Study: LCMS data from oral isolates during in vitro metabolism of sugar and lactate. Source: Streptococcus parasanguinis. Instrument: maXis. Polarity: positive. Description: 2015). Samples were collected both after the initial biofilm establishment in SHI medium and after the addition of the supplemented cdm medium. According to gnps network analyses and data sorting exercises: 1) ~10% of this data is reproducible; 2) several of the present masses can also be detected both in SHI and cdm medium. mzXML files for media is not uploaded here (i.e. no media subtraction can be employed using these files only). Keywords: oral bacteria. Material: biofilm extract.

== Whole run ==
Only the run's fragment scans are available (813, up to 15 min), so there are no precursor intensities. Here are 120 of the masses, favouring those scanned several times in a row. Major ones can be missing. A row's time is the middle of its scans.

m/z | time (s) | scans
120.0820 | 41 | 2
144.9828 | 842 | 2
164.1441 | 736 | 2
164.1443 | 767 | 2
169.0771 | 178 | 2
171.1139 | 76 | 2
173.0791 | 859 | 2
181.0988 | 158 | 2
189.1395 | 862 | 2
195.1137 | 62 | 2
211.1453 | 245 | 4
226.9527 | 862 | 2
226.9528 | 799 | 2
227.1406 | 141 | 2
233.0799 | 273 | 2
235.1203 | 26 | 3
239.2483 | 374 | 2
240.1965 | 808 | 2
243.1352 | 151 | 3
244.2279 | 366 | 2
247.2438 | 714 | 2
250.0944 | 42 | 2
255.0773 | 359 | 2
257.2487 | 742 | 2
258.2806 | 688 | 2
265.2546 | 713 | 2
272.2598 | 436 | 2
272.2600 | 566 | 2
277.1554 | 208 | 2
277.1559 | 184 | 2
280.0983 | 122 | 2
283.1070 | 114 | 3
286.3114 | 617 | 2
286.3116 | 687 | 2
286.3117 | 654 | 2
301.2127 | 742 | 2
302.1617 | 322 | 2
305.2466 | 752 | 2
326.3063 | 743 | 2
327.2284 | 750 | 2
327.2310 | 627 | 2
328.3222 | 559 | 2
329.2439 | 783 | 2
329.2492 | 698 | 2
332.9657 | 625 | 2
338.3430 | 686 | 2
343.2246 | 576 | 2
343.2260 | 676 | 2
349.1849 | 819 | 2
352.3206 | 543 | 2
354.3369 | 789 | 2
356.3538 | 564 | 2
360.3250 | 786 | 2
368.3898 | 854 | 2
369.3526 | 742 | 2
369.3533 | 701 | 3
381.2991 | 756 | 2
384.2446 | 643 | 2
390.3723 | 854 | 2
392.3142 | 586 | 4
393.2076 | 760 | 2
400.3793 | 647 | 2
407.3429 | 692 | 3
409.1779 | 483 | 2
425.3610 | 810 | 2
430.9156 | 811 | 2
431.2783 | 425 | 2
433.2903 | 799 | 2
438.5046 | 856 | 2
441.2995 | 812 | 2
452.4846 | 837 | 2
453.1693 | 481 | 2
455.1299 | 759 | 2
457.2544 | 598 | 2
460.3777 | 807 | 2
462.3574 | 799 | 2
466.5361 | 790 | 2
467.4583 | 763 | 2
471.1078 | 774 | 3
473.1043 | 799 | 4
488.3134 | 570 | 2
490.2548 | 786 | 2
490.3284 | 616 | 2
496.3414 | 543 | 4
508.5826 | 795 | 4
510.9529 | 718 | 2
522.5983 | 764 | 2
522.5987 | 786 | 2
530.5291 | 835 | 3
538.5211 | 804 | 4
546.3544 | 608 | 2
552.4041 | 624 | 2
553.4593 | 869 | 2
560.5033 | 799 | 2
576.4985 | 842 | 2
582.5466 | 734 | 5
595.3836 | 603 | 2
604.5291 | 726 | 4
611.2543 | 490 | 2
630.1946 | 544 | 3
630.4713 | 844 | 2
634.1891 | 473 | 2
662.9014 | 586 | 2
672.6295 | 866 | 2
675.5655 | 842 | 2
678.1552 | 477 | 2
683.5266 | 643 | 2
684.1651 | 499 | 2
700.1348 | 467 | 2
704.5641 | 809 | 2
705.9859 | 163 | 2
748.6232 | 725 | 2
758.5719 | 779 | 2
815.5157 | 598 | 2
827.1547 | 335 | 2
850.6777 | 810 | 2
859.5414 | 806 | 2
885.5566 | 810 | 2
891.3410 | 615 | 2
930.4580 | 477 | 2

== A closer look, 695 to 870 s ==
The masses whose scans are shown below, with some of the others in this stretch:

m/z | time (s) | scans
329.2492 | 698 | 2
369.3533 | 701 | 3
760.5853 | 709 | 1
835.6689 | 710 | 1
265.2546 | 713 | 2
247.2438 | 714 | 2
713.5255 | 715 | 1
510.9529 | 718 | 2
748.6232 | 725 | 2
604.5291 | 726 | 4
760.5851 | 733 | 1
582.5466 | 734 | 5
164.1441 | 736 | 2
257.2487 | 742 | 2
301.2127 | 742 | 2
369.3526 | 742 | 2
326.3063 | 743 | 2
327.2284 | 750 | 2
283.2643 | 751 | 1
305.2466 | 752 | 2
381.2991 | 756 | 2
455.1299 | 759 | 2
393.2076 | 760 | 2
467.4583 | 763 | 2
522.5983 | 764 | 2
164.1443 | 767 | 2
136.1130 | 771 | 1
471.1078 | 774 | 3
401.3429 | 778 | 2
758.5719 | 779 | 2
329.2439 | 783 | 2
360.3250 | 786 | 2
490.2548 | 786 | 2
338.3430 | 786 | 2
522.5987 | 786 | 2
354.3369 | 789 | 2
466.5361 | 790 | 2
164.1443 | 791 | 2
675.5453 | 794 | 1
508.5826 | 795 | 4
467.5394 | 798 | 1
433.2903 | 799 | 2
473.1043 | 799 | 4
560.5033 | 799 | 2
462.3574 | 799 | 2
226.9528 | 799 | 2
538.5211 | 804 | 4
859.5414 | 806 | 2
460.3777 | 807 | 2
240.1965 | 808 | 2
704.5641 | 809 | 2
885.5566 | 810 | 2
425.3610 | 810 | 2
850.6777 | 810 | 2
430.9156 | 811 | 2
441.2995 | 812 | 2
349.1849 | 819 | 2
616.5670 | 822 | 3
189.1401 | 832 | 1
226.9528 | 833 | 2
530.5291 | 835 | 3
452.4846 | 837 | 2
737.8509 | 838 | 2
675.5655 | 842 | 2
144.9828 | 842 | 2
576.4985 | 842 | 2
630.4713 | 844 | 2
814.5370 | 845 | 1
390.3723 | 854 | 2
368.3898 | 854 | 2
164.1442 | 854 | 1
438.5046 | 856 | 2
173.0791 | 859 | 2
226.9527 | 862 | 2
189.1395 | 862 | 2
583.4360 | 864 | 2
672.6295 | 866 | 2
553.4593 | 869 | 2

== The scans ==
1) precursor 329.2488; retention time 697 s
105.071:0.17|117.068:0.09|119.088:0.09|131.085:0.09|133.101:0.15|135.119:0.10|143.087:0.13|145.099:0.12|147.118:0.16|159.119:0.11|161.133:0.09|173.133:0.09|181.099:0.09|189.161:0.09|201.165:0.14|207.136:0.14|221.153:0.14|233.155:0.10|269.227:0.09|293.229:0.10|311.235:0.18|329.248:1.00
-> Fragment formulas: 311.235 C22H31O+, 147.118 C11H15+, 105.071 C8H9+. Ion formula C22H33O2+; adduct and structure open.

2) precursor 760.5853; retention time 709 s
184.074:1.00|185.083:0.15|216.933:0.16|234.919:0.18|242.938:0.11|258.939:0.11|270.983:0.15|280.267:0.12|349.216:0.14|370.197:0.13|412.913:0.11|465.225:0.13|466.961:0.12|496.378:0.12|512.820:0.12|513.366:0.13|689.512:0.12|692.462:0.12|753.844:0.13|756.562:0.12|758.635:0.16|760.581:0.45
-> Peaks explained: 689.512 C38H74O8P+, 513.366 C29H54O5P+. Level 3: PC 34:1 | C42H82NO8P | [M+H]+.

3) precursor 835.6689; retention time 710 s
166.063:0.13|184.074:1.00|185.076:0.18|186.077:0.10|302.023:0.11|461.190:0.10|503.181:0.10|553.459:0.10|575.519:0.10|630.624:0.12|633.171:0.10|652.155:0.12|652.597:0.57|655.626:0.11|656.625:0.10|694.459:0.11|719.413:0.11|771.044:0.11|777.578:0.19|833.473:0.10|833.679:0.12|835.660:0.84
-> Ion formula C47H93N2NaO6P+; adduct and structure open. Class: Sphingolipids. Another ion of the same compound would help confirm this.

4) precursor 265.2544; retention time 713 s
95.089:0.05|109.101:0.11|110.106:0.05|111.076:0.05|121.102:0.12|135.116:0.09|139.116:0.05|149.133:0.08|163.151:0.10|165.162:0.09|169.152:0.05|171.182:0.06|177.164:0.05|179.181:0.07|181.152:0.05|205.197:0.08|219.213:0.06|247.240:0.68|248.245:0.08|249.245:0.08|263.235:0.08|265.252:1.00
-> Peaks explained: 247.240 C18H31+, 121.102 C9H13+, 109.101 C8H13+. Ion formula C18H33O+; adduct and structure open.

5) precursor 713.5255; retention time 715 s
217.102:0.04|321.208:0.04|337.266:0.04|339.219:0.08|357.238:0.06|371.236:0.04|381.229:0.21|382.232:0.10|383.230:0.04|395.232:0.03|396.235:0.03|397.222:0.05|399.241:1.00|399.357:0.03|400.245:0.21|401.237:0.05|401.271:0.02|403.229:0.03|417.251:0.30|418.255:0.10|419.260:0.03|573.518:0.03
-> Ranked ion formulas (unconfirmed): C40H73O10+ 0.17.

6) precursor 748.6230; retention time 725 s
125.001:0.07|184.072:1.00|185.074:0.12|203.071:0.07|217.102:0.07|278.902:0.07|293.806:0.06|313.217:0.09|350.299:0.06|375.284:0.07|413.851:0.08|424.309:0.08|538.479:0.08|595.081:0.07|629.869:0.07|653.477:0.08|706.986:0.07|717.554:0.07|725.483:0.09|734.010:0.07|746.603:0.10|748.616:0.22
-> Assigned ions: 538.479 C33H64NO4+, 203.071 C12H11O3+, 184.072 C5H15NO4P+. Lipid: PC O-34:0 (C42H86NO7P, [M+H]+).

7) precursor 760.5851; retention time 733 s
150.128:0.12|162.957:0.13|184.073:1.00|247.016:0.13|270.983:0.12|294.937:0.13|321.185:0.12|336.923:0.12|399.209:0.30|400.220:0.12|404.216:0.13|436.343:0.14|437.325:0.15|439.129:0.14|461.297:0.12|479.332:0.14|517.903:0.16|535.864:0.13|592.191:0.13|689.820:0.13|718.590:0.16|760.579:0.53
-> Assigned ions: 437.325 C26H45O5+, 436.343 C26H46NO4+, 184.073 C5H15NO4P+. phosphatidylcholine; PC 34:1; C42H82NO8P; [M+H]+.

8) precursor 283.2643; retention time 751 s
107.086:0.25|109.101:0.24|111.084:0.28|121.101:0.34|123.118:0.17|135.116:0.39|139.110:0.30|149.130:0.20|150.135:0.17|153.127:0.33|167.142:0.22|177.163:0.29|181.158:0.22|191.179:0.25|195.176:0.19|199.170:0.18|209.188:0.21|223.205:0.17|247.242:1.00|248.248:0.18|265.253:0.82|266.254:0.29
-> Tentative: FA 18:1 (C18H34O2, [M+H]+). (fatty acid)

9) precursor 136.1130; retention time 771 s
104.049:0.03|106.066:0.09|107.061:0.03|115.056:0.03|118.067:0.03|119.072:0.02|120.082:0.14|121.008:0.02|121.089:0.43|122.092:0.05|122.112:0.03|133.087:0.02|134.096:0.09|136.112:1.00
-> Fragments: 120.082 C8H10N+, 106.066 C7H8N+. Ion formula C9H14N+; adduct and structure open. Class: Pyridines and derivatives.

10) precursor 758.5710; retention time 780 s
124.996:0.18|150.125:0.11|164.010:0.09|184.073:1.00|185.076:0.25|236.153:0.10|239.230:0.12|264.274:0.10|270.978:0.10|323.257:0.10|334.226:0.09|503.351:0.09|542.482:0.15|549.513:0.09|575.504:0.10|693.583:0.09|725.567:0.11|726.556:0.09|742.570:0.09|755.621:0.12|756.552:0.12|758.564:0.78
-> Fragments: 575.504 C37H67O4+, 323.257 C20H35O3+, 184.073 C5H15NO4P+. [M+H]+ of PC 34:2, C42H80NO8P (rule-based lipid annotation).

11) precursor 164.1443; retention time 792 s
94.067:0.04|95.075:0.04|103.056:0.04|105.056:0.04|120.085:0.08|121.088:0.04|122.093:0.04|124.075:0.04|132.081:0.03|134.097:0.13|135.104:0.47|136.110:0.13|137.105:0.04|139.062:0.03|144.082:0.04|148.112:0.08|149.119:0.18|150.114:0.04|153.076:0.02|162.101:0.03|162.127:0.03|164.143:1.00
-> Assigned ions: 148.112 C10H14N+, 136.110 C9H14N+, 134.097 C9H12N+. C11H18N+; most likely C11H17N as [M+H]+. No structure assigned. Class: Pyridines and derivatives.

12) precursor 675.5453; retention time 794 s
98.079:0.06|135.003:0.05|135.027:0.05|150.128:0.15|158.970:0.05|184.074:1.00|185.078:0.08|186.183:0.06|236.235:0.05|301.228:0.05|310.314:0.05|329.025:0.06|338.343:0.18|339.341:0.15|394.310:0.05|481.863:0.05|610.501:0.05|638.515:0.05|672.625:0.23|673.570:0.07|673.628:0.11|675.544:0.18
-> Assigned ions: 338.343 C22H44NO+, 186.183 C11H24NO+, 150.128 C10H16N+. Fragments are those of a sphingomyelin. Mass fits SM 32:1;O2, C37H75N2O6P, as [M+H]+.

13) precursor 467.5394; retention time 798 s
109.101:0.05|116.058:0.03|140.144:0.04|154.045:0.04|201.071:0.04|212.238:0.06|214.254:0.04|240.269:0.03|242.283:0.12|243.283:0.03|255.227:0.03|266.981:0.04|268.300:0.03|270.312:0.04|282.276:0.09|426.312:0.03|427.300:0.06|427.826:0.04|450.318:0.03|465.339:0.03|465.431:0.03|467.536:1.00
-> Best ion formula, uncertain: C32H68N+. What was isolated is the M+1 isotope of that ion.

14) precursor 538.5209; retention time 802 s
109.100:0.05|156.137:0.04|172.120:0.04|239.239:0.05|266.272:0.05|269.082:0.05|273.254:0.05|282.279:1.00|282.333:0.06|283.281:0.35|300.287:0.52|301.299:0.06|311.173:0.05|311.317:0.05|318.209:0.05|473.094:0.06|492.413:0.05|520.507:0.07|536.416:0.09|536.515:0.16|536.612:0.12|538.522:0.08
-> C34H68NO3+; most likely C34H67NO3 as [M+H]+. No structure assigned.

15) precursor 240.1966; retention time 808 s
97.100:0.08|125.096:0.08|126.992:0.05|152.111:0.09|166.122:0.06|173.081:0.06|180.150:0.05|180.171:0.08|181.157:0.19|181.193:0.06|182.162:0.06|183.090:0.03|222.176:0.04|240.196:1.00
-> Best ion formula, uncertain: C14H26NO2+. This scan alone may not settle the call.

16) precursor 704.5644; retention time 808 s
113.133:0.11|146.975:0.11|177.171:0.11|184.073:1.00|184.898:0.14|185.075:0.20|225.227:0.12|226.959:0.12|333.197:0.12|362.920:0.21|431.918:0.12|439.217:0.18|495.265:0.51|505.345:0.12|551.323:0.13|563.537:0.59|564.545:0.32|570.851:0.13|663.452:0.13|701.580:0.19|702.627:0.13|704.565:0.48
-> Fragment formulas: 563.537 C37H71O3+, 113.133 C8H17+. Best ion formula, uncertain: C39H79NO7P+.

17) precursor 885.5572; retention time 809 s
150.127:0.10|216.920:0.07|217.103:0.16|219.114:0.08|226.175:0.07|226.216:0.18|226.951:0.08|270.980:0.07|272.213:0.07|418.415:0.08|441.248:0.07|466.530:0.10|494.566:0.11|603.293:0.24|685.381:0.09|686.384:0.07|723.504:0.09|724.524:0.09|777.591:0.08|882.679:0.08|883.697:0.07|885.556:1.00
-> Precursor loses C6H10O5 to 723.504.

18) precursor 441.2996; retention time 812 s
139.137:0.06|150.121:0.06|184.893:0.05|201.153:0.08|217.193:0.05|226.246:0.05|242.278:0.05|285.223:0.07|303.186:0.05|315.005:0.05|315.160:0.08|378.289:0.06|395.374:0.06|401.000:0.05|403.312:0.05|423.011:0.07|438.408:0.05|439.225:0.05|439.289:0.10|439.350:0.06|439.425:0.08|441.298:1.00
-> Ion formula C26H42NaO4+; adduct and structure open. Another ion of the same compound would help confirm this.

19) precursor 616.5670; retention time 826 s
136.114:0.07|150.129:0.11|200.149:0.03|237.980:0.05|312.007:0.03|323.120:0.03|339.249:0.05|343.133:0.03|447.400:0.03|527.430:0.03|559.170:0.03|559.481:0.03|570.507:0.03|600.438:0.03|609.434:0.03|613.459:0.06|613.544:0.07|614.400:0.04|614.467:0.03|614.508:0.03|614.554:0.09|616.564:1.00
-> Best ion formula, uncertain: C38H75NNaO3+. Another ion of the same compound would help confirm this.

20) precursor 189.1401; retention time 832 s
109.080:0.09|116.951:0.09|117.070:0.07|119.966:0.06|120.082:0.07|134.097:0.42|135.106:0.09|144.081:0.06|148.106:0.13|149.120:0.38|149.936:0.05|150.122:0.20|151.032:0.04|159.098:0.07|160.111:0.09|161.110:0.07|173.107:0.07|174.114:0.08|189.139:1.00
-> Peaks explained: 173.107 C11H13N2+, 160.111 C11H14N+, 134.097 C9H12N+. Ion formula C12H17N2+; adduct and structure open.

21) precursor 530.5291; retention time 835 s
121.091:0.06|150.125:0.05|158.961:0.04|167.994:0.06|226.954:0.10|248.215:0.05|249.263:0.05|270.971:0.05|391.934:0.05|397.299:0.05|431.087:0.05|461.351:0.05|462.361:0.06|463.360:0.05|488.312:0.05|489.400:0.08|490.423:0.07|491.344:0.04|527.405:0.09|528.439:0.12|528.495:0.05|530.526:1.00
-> Best ion formula, uncertain: C34H69NNaO+. Another ion of the same compound would help confirm this.

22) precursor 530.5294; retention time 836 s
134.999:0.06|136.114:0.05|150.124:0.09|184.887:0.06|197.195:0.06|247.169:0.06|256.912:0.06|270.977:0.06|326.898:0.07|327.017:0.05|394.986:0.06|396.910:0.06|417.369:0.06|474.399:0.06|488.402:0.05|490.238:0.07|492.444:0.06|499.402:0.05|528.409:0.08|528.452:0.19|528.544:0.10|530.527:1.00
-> Best ion formula, uncertain: C34H69NNaO+. Another ion of the same compound would help confirm this.

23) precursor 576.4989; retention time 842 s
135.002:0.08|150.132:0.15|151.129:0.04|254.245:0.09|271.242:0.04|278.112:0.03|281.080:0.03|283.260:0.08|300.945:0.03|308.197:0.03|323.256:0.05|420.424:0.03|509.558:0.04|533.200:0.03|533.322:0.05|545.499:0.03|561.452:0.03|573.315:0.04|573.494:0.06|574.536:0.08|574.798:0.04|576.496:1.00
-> Best ion formula, uncertain: C34H67NNaO4+. Another ion of the same compound would help confirm this.

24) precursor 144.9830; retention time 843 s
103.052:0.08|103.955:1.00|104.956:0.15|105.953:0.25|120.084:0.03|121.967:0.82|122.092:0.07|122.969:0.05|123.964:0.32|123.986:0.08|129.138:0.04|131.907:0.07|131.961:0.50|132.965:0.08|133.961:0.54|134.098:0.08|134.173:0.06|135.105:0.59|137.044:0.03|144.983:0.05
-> Likely inorganic or metal-containing ion.

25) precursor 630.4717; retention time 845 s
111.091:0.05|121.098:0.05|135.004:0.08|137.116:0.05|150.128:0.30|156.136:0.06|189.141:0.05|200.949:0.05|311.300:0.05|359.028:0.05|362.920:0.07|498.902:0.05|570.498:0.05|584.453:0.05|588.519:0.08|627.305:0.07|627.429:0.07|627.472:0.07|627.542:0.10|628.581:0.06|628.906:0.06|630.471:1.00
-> Low-mass fragments fit 150.128 C10H16N+.

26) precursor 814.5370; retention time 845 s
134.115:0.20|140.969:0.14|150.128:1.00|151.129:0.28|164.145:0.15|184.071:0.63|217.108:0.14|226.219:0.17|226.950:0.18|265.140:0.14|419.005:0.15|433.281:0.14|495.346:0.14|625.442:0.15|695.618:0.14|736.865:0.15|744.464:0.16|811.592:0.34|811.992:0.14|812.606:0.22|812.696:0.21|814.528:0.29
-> Fragments: 744.464 C42H67NO8P+, 265.140 C15H21O4+, 217.108 C10H17O5+, 184.071 C5H15NO4P+, 150.128 C10H16N+. The ion is best explained as C47H77NO8P+.

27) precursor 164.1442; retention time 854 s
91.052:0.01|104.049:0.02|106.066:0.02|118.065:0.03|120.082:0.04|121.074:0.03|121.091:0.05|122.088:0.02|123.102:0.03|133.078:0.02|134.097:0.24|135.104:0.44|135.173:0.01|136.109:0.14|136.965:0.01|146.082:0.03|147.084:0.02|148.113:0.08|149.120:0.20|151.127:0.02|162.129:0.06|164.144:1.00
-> Fragment formulas: 148.113 C10H14N+, 134.097 C9H12N+, 120.082 C8H10N+. C11H18N+; most likely C11H17N as [M+H]+. No structure assigned.

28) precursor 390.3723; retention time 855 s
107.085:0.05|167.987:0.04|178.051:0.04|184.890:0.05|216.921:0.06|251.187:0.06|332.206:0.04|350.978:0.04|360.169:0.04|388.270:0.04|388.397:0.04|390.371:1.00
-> Ion formula C24H49NNaO+; adduct and structure open. Another ion of the same compound would help confirm this.

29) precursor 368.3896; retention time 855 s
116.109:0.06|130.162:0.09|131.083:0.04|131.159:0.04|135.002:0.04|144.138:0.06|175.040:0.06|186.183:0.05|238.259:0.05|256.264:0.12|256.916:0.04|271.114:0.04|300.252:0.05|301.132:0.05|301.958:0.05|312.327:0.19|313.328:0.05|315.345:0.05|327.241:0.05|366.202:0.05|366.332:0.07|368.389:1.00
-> Assigned ions: 312.327 C20H42NO+, 256.264 C16H34NO+. Best ion formula, uncertain: C24H50NO+.

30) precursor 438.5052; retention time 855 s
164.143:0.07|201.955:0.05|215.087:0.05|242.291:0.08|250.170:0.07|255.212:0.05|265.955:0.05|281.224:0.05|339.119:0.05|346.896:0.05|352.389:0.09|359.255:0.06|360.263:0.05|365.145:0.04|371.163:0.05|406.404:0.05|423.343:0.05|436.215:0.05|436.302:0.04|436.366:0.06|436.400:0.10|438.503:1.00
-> Best ion formula, uncertain: C30H64N+. This scan alone may not settle the call.

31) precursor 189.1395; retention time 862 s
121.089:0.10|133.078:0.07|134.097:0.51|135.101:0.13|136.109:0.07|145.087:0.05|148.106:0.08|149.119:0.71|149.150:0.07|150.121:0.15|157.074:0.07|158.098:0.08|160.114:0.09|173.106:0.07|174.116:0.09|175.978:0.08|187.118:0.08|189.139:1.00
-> Ion formula C12H17N2+; adduct and structure open. This scan alone may not settle the call.

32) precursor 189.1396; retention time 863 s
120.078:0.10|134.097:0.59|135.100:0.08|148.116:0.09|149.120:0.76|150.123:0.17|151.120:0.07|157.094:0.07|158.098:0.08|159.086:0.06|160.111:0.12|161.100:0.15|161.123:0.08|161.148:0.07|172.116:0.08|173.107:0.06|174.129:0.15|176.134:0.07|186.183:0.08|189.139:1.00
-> Assigned product ions: 173.107 C11H13N2+, 160.111 C11H14N+, 134.097 C9H12N+. Ion formula C12H17N2+; adduct and structure open.

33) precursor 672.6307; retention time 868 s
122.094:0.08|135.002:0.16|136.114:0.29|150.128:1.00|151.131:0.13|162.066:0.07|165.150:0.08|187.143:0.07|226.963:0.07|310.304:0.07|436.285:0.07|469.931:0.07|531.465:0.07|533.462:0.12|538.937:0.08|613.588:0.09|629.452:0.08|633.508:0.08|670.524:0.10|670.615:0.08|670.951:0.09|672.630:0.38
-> Tentatively the lipid Cer 42:1;O2 (C42H83NO3, [M+Na]+). Another ion of the same compound would help confirm this.

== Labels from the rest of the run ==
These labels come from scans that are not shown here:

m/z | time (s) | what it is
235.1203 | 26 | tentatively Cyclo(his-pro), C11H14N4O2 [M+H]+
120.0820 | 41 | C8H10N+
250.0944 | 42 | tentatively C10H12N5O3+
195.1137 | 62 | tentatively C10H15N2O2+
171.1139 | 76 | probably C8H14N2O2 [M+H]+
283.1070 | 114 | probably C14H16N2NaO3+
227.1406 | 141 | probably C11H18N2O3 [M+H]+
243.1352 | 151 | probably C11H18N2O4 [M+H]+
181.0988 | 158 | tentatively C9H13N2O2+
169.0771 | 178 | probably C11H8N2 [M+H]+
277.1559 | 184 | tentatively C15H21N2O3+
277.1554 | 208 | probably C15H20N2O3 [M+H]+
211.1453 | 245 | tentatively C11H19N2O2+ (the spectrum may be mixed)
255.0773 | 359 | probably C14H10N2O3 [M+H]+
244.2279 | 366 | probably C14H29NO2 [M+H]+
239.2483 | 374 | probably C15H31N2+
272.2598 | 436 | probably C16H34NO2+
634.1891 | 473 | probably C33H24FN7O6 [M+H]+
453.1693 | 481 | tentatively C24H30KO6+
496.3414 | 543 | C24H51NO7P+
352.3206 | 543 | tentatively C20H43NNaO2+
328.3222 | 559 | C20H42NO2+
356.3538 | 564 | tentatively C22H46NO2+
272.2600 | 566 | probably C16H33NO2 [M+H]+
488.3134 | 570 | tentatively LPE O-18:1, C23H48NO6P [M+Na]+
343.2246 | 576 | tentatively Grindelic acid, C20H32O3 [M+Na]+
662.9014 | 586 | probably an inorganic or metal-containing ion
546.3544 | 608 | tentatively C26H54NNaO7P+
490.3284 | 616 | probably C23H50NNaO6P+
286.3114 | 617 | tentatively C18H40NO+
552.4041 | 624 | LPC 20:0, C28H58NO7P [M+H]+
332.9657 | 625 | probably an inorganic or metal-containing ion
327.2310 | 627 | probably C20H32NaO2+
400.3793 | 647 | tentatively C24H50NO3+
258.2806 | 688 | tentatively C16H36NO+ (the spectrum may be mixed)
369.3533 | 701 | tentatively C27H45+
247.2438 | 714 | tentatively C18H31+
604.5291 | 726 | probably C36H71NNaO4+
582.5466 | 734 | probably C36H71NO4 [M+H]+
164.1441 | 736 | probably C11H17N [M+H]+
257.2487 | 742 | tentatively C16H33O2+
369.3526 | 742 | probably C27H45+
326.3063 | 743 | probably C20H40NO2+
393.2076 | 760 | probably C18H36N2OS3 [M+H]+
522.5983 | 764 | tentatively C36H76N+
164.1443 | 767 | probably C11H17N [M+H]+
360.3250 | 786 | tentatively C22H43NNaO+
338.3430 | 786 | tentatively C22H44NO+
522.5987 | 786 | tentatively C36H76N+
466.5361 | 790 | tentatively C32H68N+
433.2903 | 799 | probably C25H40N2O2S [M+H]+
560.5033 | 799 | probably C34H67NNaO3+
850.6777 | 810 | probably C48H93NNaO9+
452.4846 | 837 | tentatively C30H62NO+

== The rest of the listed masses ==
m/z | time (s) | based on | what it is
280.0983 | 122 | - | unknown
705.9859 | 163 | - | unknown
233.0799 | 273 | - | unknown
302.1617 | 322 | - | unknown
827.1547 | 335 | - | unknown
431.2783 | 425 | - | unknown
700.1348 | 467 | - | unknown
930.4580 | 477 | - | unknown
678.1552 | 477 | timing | probably [M+2Na-H]+ of the molecule that gives 634.1891 (C33H24FN7O6)
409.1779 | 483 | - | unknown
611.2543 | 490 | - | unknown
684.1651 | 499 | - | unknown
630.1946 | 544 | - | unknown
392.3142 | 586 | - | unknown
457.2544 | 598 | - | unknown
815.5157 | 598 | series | likely a PEG-type polymer or detergent, in a series 44.026 Da apart in neutral mass
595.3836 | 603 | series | likely a PEG-type polymer or detergent, in a series 44.026 Da apart in neutral mass
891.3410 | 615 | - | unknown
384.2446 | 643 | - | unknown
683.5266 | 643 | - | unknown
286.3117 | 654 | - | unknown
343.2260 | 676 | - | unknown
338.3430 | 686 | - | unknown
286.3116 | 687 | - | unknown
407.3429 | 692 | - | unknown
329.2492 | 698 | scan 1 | C22H33O2+
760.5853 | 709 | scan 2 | PC 34:1, C42H82NO8P [M+H]+
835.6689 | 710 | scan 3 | probably C47H93N2NaO6P+
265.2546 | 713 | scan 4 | C18H33O+
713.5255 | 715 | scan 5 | unknown
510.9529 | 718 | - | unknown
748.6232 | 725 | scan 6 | PC O-34:0, C42H86NO7P [M+H]+
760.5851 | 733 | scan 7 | PC 34:1, C42H82NO8P [M+H]+
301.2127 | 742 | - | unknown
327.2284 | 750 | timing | probably [M+2Na-H]+ of the molecule that gives 283.2643 (tentatively FA 18:1 or an isomer)
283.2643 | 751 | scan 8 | tentatively FA 18:1 or an isomer, C18H34O2 [M+H]+
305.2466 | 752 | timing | probably [M+Na]+ of the molecule that gives 283.2643 (tentatively FA 18:1 or an isomer)
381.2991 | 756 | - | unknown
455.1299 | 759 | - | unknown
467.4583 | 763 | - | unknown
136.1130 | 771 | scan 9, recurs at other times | C9H14N+ (perhaps background, or a peak's tail)
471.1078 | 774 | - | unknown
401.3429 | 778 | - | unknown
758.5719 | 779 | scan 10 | PC 34:2, C42H80NO8P [M+H]+
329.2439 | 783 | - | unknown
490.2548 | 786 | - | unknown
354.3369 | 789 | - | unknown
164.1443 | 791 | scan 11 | probably C11H17N [M+H]+
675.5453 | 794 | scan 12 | SM 32:1;O2, C37H75N2O6P [M+H]+
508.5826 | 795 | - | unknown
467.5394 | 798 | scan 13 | perhaps an isotope peak of C32H68N+
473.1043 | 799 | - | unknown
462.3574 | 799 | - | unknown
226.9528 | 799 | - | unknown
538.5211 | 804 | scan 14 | probably C34H67NO3 [M+H]+
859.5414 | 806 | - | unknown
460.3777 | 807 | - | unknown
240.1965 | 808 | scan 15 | tentatively C14H26NO2+
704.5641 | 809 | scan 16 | tentatively C39H79NO7P+
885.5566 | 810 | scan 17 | unknown
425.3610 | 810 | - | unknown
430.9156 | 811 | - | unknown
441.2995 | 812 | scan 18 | probably C26H42NaO4+
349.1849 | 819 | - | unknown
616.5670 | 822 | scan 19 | tentatively C38H75NNaO3+
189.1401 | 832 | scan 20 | C12H17N2+
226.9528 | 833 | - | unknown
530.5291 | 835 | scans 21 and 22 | tentatively C34H69NNaO+
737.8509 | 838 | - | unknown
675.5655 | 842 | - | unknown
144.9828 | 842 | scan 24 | probably an inorganic or metal-containing ion
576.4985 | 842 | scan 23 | tentatively C34H67NNaO4+
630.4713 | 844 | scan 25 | unknown
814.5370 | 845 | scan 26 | C47H77NO8P+
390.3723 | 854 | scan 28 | probably C24H49NNaO+
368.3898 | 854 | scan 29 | tentatively C24H50NO+
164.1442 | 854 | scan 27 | probably C11H17N [M+H]+
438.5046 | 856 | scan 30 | tentatively C30H64N+
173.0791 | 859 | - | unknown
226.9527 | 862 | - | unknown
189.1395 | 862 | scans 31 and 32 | probably C12H17N2+
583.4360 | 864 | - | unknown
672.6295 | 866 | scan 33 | tentatively Cer 42:1;O2, C42H83NO3 [M+Na]+
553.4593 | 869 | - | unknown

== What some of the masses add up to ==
- At 473 s, 2 masses probably come from one molecule, C33H24FN7O6: 634.1891 [M+H]+ and 678.1552 [M+2Na-H]+.
- At 751 s, 3 masses probably come from one molecule, tentatively FA 18:1 or an isomer (C18H34O2): 283.2643 [M+H]+, 305.2466 [M+Na]+ and 327.2284 [M+2Na-H]+.